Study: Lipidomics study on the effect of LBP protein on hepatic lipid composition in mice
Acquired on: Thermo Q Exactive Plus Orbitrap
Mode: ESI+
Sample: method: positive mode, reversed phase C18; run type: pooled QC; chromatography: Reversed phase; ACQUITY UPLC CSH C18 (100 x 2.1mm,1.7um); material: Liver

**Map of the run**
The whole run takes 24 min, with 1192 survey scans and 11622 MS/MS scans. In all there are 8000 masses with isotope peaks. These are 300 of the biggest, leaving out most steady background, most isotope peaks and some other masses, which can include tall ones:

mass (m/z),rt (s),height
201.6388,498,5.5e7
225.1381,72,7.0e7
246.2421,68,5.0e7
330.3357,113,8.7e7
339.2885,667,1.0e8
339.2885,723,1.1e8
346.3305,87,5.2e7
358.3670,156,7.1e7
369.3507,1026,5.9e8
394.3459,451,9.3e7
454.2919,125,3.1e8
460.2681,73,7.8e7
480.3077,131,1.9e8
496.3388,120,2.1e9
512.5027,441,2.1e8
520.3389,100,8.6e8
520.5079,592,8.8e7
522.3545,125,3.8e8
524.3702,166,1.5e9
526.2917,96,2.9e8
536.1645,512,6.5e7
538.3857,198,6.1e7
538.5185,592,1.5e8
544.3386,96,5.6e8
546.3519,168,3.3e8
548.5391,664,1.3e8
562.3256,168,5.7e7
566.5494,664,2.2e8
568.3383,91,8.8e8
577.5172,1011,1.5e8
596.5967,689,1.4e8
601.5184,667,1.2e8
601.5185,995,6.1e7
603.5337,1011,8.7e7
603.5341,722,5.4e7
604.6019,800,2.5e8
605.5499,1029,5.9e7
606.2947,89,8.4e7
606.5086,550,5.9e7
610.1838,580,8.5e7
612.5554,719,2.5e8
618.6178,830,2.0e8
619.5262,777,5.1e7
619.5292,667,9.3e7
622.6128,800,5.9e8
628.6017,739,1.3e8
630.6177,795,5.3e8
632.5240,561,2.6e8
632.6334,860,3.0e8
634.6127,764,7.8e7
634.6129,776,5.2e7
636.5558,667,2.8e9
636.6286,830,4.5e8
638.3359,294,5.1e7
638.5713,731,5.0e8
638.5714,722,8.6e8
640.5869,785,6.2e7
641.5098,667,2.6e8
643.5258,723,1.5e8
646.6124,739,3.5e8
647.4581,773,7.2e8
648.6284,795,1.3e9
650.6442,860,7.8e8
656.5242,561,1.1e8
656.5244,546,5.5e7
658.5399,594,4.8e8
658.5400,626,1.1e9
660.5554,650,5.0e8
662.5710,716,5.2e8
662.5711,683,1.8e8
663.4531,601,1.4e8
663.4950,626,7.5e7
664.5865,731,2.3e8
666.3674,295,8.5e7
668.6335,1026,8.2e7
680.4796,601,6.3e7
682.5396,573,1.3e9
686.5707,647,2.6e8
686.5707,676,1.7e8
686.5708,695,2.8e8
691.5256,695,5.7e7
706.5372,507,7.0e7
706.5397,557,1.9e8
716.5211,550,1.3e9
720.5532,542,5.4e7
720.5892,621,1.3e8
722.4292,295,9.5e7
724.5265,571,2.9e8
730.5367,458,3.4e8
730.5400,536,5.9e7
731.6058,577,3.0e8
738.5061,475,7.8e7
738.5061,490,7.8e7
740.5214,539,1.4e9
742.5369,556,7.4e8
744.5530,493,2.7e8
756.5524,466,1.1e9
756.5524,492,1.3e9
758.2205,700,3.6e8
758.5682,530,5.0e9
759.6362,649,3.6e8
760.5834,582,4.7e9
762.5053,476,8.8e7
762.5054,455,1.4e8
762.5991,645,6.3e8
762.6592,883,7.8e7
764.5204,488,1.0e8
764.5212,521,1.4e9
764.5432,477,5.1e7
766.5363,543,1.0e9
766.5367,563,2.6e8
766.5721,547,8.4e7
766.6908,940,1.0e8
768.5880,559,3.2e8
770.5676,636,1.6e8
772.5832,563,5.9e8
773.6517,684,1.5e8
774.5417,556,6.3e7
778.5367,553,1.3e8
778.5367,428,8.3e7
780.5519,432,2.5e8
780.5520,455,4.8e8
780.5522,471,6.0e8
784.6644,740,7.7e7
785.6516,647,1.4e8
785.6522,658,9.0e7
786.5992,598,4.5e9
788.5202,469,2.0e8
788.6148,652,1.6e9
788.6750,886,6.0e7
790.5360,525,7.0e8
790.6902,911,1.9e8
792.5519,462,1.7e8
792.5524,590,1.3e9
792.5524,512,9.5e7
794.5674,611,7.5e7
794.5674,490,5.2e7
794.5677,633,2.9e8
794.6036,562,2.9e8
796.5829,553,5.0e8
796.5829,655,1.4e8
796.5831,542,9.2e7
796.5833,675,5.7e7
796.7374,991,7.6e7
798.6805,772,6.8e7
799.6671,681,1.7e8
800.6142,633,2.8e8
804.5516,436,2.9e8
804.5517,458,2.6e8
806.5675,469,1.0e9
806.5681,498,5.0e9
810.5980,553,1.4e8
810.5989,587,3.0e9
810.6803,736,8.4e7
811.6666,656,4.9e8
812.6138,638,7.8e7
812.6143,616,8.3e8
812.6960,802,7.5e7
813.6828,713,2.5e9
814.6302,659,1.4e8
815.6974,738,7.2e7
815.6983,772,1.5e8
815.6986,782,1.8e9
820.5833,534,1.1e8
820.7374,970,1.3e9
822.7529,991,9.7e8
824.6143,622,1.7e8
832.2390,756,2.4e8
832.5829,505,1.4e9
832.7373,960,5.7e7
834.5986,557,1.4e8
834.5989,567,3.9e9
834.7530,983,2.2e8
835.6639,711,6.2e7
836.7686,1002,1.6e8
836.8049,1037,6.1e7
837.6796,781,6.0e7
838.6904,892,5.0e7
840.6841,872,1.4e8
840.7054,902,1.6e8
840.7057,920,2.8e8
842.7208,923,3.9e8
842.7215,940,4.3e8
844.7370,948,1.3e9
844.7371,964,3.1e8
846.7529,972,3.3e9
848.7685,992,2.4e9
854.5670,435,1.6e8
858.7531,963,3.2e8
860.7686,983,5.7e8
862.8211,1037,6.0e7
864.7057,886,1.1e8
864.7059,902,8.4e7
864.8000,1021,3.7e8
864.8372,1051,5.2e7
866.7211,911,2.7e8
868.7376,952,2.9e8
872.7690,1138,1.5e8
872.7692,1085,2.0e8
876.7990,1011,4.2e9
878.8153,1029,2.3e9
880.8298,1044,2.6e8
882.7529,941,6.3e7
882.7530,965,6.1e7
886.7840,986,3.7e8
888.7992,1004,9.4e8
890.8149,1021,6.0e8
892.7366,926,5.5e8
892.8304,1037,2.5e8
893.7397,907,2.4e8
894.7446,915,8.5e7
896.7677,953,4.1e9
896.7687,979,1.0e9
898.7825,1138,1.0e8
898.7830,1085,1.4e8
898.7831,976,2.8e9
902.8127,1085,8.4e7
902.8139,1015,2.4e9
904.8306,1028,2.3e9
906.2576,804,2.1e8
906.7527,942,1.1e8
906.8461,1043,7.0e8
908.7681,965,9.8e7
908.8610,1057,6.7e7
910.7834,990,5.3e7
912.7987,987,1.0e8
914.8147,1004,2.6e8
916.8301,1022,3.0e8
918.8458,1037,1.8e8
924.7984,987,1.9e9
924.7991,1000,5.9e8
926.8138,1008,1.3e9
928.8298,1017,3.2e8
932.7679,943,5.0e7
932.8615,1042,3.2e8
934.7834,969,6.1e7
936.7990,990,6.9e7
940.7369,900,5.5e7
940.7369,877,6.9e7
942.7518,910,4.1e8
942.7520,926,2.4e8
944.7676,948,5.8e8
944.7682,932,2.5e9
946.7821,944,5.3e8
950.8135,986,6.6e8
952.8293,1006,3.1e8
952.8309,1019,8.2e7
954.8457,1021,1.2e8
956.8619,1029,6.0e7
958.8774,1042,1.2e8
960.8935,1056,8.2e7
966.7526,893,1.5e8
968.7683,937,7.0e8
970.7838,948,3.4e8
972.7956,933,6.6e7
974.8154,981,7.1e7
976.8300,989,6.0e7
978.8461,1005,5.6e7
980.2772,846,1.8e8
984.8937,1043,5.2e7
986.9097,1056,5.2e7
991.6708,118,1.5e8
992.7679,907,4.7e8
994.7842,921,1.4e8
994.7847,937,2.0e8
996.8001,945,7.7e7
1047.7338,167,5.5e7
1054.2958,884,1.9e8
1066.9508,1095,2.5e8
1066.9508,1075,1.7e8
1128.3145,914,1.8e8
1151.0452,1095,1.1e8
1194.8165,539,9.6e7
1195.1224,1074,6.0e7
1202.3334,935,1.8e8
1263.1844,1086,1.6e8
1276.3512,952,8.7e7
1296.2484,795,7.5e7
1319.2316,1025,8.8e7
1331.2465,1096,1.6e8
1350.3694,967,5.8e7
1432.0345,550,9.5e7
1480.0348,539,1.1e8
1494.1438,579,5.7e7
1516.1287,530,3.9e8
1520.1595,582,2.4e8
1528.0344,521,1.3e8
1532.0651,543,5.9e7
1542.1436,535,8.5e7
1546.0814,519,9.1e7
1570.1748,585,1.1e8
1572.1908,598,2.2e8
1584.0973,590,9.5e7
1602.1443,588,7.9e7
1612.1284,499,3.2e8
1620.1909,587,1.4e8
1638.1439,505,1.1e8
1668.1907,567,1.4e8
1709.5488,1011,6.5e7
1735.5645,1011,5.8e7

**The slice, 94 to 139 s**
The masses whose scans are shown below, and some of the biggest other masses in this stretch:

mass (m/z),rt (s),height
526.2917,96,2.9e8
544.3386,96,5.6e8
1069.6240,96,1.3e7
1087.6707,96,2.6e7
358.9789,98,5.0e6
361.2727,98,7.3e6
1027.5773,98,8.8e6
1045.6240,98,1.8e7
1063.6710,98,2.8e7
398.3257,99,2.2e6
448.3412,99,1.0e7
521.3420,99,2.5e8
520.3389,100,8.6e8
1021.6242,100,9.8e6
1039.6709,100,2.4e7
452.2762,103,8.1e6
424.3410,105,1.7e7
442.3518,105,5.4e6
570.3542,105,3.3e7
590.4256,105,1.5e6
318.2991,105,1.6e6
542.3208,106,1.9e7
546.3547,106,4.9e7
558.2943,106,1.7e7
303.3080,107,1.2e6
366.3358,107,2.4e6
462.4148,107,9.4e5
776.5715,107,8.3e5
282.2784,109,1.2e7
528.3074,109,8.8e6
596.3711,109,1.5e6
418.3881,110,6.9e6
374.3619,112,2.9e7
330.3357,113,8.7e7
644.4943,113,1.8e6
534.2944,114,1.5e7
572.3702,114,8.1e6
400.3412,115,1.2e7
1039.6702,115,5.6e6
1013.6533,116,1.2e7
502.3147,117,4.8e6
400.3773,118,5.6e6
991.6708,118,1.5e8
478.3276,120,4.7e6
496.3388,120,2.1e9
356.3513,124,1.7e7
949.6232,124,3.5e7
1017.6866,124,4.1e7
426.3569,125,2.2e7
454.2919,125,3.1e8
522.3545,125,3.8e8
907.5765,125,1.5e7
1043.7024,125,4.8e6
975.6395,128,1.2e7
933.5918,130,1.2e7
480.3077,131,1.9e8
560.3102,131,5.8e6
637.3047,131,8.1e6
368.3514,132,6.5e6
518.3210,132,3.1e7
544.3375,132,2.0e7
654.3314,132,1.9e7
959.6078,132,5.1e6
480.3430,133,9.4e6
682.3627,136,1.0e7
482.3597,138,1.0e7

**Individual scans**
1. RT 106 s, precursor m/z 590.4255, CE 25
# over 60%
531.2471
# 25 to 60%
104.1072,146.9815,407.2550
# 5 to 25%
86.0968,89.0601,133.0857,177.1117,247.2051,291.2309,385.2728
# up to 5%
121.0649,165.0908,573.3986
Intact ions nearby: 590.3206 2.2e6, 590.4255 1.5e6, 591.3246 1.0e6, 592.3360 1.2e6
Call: Ion formula probably C31H60NO9+. Some main peaks are unassigned, so the spectrum may be mixed. The spectrum may be mixed.

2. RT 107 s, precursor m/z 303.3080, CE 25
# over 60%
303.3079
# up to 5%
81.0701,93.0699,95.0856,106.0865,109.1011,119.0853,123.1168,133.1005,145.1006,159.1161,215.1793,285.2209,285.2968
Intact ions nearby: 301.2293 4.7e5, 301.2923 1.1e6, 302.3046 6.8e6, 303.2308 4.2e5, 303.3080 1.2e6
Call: Ion formula probably C18H40NO2+. The selected precursor is its M+1 isotope peak.

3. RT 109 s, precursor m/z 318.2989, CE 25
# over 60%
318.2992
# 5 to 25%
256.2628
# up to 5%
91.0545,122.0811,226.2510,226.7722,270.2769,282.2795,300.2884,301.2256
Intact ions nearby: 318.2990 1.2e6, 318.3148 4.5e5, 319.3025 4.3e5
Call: C18H40NO3+; most likely C18H39NO3 as [M+H]+. No structure assigned.
Fragment ions:
  318.2992 = C18H40NO3+ (precursor)
  282.2795 = C18H36NO+ (2 H2O lost)
  256.2628 = C16H34NO+ (C2H6O2 lost)
  91.0545 = C7H7+

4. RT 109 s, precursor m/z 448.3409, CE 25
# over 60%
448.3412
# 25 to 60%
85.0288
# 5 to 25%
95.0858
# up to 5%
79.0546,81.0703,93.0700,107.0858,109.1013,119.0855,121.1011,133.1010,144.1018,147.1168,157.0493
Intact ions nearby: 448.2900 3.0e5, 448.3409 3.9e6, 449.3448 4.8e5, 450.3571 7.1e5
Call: [M+H]+ of CAR 20:4, C27H45NO4 (rule-based lipid annotation).
Fragment ions:
  448.3412 = C27H46NO4+ (precursor)
  157.0493 = C7H9O4+
  147.1168 = C11H15+
  144.1018 = C7H14NO2+
  133.1010 = C10H13+
  121.1011 = C9H13+
  119.0855 = C9H11+
  109.1013 = C8H13+
  107.0858 = C8H11+
  95.0858 = C7H11+
  93.0700 = C7H9+
  85.0288 = C4H5O2+
  81.0703 = C6H9+
  79.0546 = C6H7+

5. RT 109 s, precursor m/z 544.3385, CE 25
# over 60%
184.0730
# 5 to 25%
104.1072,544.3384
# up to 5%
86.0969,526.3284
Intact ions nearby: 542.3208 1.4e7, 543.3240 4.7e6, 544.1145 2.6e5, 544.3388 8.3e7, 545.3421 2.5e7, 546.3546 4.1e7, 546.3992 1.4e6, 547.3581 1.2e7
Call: lysophosphatidylcholine; LPC 20:4; C28H50NO7P; [M+H]+.
Fragment ions:
  544.3384 = C28H51NO7P+ (precursor)
  184.0730 = C5H15NO4P+
  104.1072 = C5H14NO+

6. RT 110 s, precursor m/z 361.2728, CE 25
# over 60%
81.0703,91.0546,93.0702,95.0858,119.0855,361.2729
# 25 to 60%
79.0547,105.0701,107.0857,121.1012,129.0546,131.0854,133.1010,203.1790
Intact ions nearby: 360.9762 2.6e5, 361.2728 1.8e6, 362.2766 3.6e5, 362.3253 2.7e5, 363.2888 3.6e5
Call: The ion is C23H37O3+.
Fragment ions:
  361.2729 = C23H37O3+ (precursor)
  203.1790 = C15H23+
  133.1010 = C10H13+
  131.0854 = C10H11+
  129.0546 = C6H9O3+
  121.1012 = C9H13+
  119.0855 = C9H11+
  107.0857 = C8H11+
  105.0701 = C8H9+
  95.0858 = C7H11+
  93.0702 = C7H9+
  91.0546 = C7H7+
  81.0703 = C6H9+
  79.0547 = C6H7+

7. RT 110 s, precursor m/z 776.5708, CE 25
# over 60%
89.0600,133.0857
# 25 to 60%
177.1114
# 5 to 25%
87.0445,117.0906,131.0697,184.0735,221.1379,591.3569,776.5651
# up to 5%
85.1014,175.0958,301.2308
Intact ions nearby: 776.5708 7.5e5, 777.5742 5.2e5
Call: Ion formula probably C38H82NO14+. Class: Organooxygen compounds.
Chance of each structure for C38H78O14 [M+NH4]+:
  CCCCCCCCCCCCOCCOCCOCCOCCOCCOCCOCCOCCOCCOCCOCCOCCOCCO, p=0.42
  none of these, p=0.58
Fragment ions:
  221.1379 = C10H21O5+
  175.0958 = C8H15O4+
  133.0857 = C6H13O3+
  131.0697 = C6H11O3+
  117.0906 = C6H13O2+
  89.0600 = C4H9O2+
  87.0445 = C4H7O2+
  85.1014 = C6H13+

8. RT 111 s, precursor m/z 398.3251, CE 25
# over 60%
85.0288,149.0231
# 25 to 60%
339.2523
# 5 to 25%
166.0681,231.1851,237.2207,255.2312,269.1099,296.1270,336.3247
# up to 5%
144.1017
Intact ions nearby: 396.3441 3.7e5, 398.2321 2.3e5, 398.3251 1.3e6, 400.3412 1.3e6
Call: Lipid: CAR 16:1 (C23H43NO4, [M+H]+). The chain is known only by its carbons and double bonds.
Fragment ions:
  339.2523 = C20H35O4+ (C3H9N lost)
  255.2312 = C16H31O2+
  237.2207 = C16H29O+
  85.0288 = C4H5O2+

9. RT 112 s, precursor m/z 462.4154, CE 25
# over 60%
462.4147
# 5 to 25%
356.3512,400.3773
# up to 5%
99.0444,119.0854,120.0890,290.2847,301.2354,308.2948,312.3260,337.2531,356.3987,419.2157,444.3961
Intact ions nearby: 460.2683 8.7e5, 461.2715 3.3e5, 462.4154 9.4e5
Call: Ion formula probably C26H56NO5+. This ion alone may not settle the call.

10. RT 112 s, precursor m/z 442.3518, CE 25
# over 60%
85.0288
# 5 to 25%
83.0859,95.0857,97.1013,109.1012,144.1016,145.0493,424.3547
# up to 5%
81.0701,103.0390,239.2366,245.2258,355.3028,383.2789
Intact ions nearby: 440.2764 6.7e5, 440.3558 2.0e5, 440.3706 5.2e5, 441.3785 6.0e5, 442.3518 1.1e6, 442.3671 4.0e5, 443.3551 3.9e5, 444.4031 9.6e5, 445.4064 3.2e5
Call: CAR 18:1;O, C25H47NO5, [M+H]+; acylcarnitine by its class-specific fragments. Only the carbons, unsaturation and extra oxygens of the chain are known.
Fragment ions:
  239.2366 = C16H31O+
  145.0493 = C6H9O4+
  144.1016 = C7H14NO2+
  109.1012 = C8H13+
  97.1013 = C7H13+
  95.0857 = C7H11+
  85.0288 = C4H5O2+
  83.0859 = C6H11+
  81.0701 = C6H9+

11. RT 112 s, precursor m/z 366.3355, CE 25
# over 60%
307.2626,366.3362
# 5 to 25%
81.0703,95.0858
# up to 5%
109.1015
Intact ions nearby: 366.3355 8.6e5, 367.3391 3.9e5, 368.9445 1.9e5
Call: C23H44NO2+; most likely C23H44NO2 as [M]+. No structure assigned.
Fragment ions:
  366.3362 = C23H44NO2+ (precursor)
  307.2626 = C20H35O2+ (C3H9N lost)
  95.0858 = C7H11+
  81.0703 = C6H9+

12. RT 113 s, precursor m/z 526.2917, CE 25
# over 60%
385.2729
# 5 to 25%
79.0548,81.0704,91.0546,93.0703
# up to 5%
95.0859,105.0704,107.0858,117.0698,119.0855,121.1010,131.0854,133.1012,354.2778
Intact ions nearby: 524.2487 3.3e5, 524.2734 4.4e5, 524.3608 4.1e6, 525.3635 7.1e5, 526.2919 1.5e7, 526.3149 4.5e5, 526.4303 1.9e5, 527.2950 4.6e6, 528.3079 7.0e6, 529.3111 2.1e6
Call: LPE 22:6, C27H44NO7P, [M+H]+; lysophosphatidylethanolamine by its class-specific fragments.
Fragment ions:
  131.0854 = C10H11+
  119.0855 = C9H11+
  93.0703 = C7H9+
  91.0546 = C7H7+
  81.0704 = C6H9+
  79.0548 = C6H7+

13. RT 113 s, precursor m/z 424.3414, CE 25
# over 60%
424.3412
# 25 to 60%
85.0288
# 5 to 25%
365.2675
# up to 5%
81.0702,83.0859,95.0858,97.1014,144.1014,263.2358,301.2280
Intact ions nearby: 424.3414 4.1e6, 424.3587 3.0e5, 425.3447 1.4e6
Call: The ion is C25H46NO4+.
Fragment ions:
  424.3412 = C25H46NO4+ (precursor)
  144.1014 = C7H14NO2+
  97.1014 = C7H13+
  85.0288 = C4H5O2+
  83.0859 = C6H11+

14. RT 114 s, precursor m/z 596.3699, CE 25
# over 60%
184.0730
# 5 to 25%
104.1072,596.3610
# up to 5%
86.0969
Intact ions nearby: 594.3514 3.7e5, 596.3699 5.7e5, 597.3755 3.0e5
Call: LPC 24:6, C32H54NO7P, [M+H]+; lysophosphatidylcholine by its class-specific fragments.
Fragment ions:
  184.0730 = C5H15NO4P+
  104.1072 = C5H14NO+
  86.0969 = C5H12N+

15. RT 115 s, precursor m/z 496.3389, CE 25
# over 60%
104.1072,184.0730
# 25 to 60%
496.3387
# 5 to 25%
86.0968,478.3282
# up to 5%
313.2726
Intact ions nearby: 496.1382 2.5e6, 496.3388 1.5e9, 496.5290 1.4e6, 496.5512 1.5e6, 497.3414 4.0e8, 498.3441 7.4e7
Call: Level 3: LPC 16:0 | C24H50NO7P | [M+H]+.
Fragment ions:
  496.3387 = C24H51NO7P+ (precursor)
  478.3282 = C24H49NO6P+ (H2O lost)
  184.0730 = C5H15NO4P+
  104.1072 = C5H14NO+
  86.0968 = C5H12N+

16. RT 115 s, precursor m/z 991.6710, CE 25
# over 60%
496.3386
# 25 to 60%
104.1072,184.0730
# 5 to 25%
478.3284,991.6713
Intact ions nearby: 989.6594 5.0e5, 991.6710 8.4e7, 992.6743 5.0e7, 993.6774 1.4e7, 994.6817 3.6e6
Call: Elutes with scan 15, and together they fit one molecule, C24H50NO7P, as [M+H]+ there and [2M+H]+ here. The ion is then C48H101N2O14P2+.
Fragment ions:
  991.6713 = C48H101N2O14P2+ (precursor)
  478.3284 = C24H49NO6P+
  184.0730 = C5H15NO4P+
  104.1072 = C5H14NO+

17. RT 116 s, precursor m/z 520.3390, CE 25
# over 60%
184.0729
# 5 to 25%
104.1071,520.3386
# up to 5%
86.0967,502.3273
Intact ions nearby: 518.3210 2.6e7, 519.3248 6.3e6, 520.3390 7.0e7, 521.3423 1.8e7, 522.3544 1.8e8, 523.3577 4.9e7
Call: Lipid: LPC 18:2 (C26H50NO7P, [M+H]+).
Fragment ions:
  520.3386 = C26H51NO7P+ (precursor)
  184.0729 = C5H15NO4P+
  104.1071 = C5H14NO+

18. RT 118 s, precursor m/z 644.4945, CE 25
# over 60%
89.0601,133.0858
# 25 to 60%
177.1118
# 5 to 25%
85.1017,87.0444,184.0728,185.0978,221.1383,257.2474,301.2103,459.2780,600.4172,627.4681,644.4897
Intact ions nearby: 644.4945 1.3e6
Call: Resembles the [M+NH4]+ spectrum of Polidocanol (CCCCCCCCCCCCOCCOCCOCCOCCOCCOCCOCCOCCOCCO, m/z 600.4681); the precursor differs by +C2H4O. Formula C32H66O11, [M+NH4]+. The link is tentative.
Fragment ions:
  644.4897 = C32H70NO11+ (precursor)
  627.4681 = C32H67O11+ (NH3 lost)
  257.2474 = C16H33O2+
  221.1383 = C10H21O5+
  177.1118 = C8H17O4+
  133.0858 = C6H13O3+
  89.0601 = C4H9O2+
  87.0444 = C4H7O2+
  85.1017 = C6H13+

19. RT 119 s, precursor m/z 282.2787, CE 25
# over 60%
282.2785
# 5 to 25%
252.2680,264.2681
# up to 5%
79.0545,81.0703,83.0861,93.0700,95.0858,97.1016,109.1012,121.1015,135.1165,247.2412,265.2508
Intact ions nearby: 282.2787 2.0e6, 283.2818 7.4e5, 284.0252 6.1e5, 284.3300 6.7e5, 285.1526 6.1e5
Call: The ion is C18H36NO+. May be an in-source fragment.
Fragment ions:
  282.2785 = C18H36NO+ (precursor)
  264.2681 = C18H34N+ (H2O lost)
  252.2680 = C17H34N+ (CH2O lost)
  135.1165 = C10H15+
  121.1015 = C9H13+
  109.1012 = C8H13+
  97.1016 = C7H13+
  95.0858 = C7H11+
  93.0700 = C7H9+
  83.0861 = C6H11+
  81.0703 = C6H9+
  79.0545 = C6H7+

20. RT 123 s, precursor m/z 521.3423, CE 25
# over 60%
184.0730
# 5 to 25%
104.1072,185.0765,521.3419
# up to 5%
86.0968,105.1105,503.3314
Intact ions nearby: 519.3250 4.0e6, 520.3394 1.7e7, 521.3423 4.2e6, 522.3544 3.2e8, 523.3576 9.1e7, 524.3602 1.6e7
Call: Likely the lipid LPC 18:2 (C26H50NO7P, [M+H]+). The selected precursor is its M+1 isotope peak.

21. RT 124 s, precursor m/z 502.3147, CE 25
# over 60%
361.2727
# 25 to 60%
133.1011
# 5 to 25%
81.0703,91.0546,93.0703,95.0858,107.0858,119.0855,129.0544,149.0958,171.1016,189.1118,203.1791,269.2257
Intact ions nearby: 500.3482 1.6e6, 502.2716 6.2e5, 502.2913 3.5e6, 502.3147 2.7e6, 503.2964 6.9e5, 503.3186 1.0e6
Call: [M+NH4]+ of C29H40O6, probably CCCc1ccc(C2OC(C(O)CO)C3OC(c4ccc(CCC)cc4)OC(CCC)C3O2)cc1. The spectrum may be mixed.
Chance of each structure for C29H40O6 [M+NH4]+:
  CCCc1ccc(C2OC(C(O)CO)C3OC(c4ccc(CCC)cc4)OC(CCC)C3O2)cc1, p=0.83
  none of these, p=0.17
Fragment ions:
  361.2727 = C23H37O3+
  269.2257 = C20H29+
  203.1791 = C15H23+
  189.1118 = C9H17O4+
  171.1016 = C9H15O3+
  149.0958 = C10H13O+
  133.1011 = C10H13+
  129.0544 = C6H9O3+
  119.0855 = C9H11+ (piece *c1ccc(CCC)cc1)
  107.0858 = C8H11+
  95.0858 = C7H11+
  93.0703 = C7H9+
  91.0546 = C7H7+ benzyl/tropylium
  81.0703 = C6H9+

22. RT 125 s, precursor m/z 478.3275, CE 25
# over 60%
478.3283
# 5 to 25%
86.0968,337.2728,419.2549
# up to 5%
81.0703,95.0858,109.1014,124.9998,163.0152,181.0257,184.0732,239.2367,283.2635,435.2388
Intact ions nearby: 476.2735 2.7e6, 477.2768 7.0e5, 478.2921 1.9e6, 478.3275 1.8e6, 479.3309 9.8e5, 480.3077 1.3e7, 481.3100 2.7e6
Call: Comes out with scan 15, which has this ion among its fragments, so it may be a piece broken off in the ion source. Going by this scan only: The ion is C24H49NO6P+. Class: Glycerophospholipids. The spectrum may be mixed.
Fragment ions:
  478.3283 = C24H49NO6P+ (precursor)
  419.2549 = C21H40O6P+ (C3H9N lost)
  337.2728 = C21H37O3+
  283.2635 = C18H35O2+
  184.0732 = C5H15NO4P+
  181.0257 = C5H10O5P+
  163.0152 = C5H8O4P+
  124.9998 = C2H6O4P+
  95.0858 = C7H11+
  86.0968 = C5H12N+
  81.0703 = C6H9+

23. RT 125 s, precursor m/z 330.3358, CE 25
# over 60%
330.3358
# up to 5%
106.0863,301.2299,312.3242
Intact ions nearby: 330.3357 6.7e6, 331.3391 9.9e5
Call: Ion formula probably C20H44NO2+.

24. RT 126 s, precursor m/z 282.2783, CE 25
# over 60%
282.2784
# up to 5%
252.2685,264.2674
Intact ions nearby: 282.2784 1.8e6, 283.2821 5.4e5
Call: The ion is C18H36NO+. A better scan would help confirm this.
Fragment ions:
  282.2784 = C18H36NO+ (precursor)
  252.2685 = C17H34N+ (CH2O lost)

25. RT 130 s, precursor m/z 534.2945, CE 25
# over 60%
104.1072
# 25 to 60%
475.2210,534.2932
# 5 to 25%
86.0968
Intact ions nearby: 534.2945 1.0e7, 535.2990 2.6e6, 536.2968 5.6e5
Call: Likely the lipid LPC 16:0 (C24H50NO7P, [M+K]+).
Fragment ions:
  534.2932 = C24H50KNO7P+ (precursor)
  475.2210 = C21H41KO7P+ (C3H9N lost)
  104.1072 = C5H14NO+
  86.0968 = C5H12N+

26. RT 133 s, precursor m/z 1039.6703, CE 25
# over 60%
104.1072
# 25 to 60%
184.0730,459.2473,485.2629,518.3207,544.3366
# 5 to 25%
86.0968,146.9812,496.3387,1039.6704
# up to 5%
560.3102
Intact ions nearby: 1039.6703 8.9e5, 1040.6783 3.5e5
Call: Likely the lipid LPC 18:2 (C26H50NO7P, [2M+H]+). This ion alone may not settle the call.
Fragment ions:
  1039.6704 = C52H101N2O14P2+ (precursor)
  184.0730 = C5H15NO4P+
  104.1072 = C5H14NO+
  86.0968 = C5H12N+

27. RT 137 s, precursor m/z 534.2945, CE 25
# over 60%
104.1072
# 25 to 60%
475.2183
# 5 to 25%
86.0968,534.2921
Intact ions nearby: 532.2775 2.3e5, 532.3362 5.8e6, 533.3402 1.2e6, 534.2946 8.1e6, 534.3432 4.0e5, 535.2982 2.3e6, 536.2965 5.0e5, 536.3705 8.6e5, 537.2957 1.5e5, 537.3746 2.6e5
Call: Likely the lipid LPC 16:0 (C24H50NO7P, [M+K]+).
Fragment ions:
  534.2921 = C24H50KNO7P+ (precursor)
  104.1072 = C5H14NO+
  86.0968 = C5H12N+

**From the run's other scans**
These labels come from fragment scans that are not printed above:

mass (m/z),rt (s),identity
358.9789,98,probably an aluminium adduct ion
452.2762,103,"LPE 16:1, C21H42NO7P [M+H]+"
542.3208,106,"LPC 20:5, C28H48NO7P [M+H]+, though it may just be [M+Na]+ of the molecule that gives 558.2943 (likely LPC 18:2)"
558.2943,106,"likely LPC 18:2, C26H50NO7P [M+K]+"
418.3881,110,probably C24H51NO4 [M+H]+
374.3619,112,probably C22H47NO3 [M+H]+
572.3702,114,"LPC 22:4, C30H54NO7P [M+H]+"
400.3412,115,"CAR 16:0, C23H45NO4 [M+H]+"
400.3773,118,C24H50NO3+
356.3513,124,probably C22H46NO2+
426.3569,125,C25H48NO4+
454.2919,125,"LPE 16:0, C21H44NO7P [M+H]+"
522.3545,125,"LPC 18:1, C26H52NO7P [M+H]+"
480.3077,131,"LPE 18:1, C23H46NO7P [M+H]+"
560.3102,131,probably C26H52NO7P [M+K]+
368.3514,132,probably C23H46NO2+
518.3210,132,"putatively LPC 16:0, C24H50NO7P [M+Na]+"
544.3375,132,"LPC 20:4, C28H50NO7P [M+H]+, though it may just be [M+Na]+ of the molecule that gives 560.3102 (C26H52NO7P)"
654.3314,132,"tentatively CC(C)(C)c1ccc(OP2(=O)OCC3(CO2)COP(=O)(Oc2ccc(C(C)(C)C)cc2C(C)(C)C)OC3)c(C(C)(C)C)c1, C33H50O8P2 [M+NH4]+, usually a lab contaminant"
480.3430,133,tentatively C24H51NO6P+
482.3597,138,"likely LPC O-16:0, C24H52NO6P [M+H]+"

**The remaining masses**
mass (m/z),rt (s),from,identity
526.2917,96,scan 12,"LPE 22:6, C27H44NO7P [M+H]+"
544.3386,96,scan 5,"LPC 20:4, C28H50NO7P [M+H]+"
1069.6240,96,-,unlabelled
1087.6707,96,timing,probably [2M+H]+ of the molecule that gives 544.3386 (LPC 20:4)
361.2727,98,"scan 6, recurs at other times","C23H37O3+ (perhaps background, or a peak's tail)"
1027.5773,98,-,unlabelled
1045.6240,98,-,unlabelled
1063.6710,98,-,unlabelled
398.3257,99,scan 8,"CAR 16:1, C23H43NO4 [M+H]+"
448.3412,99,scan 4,"CAR 20:4, C27H45NO4 [M+H]+"
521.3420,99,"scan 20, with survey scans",probably an isotope peak of 520.3389
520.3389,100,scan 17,"LPC 18:2, C26H50NO7P [M+H]+"
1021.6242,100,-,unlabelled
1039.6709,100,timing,probably [2M+H]+ of the molecule that gives 520.3389 (LPC 18:2)
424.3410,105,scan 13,C25H46NO4+
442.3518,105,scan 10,"CAR 18:1;O, C25H47NO5 [M+H]+"
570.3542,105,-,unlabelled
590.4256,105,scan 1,tentatively C31H60NO9+ (the spectrum may be mixed)
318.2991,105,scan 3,probably C18H39NO3 [M+H]+
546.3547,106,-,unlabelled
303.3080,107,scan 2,perhaps an isotope peak of C18H40NO2+
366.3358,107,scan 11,probably C23H44NO2 [M]+
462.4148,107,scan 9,tentatively C26H56NO5+
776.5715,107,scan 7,tentatively C38H82NO14+
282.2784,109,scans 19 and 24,C18H36NO+
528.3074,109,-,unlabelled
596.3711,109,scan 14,"LPC 24:6, C32H54NO7P [M+H]+"
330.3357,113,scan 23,tentatively C20H44NO2+
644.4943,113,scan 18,probably C32H66O11 [M+NH4]+
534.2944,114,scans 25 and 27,"likely LPC 16:0, C24H50NO7P [M+K]+"
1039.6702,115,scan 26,"likely LPC 18:2, C26H50NO7P [2M+H]+"
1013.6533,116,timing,probably [2M+Na]+ of the molecule that gives 496.3388 (LPC 16:0)
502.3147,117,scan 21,"likely CCCc1ccc(C2OC(C(O)CO)C3OC(c4ccc(CCC)cc4)OC(CCC)C3O2)cc1, C29H40O6 [M+NH4]+ (the spectrum may be mixed)"
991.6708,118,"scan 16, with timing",probably [2M+H]+ of the molecule that gives 496.3388 (LPC 16:0)
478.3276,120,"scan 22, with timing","C24H49NO6P+, probably an in-source fragment of the molecule that gives 496.3388 (LPC 16:0)"
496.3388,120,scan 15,"LPC 16:0, C24H50NO7P [M+H]+"
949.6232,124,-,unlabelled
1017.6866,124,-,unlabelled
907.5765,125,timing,probably [2M+H]+ of the molecule that gives 454.2919 (LPE 16:0)
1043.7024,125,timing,probably [2M+H]+ of the molecule that gives 522.3545 (LPC 18:1)
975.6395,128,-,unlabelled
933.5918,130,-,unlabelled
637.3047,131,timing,"probably [M+H]+ of the molecule that gives 654.3314 (C33H50O8P2), usually a lab contaminant"
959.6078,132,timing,probably [2M+H]+ of the molecule that gives 480.3077 (LPE 18:1)
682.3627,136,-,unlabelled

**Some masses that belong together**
- At 96 s, 2 masses probably come from one molecule, LPC 20:4 (C28H50NO7P): 544.3386 [M+H]+ and 1087.6707 [2M+H]+.
- At 100 s, 2 masses probably come from one molecule, LPC 18:2 (C26H50NO7P): 520.3389 [M+H]+ and 1039.6709 [2M+H]+.
- At 120 s, 4 masses probably come from one molecule, LPC 16:0 (C24H50NO7P): 496.3388 [M+H]+, 991.6708 [2M+H]+, 1013.6533 [2M+Na]+ and 478.3276 fragment.
- At 125 s, 2 masses probably come from one molecule, LPC 18:1 (C26H52NO7P): 522.3545 [M+H]+ and 1043.7024 [2M+H]+.
- At 125 s, 2 masses probably come from one molecule, LPE 16:0 (C21H44NO7P): 454.2919 [M+H]+ and 907.5765 [2M+H]+.
- At 131 s, 2 masses probably come from one molecule, LPE 18:1 (C23H46NO7P): 480.3077 [M+H]+ and 959.6078 [2M+H]+.
- At 132 s, 2 masses probably come from one molecule, tentatively CC(C)(C)c1ccc(OP2(=O)OCC3(CO2)COP(=O)(Oc2ccc(C(C)(C)C)cc2C(C)(C)C)OC3)c(C(C)(C)C)c1 (C33H50O8P2), usually a lab contaminant: 654.3314 [M+NH4]+ and 637.3047 [M+H]+.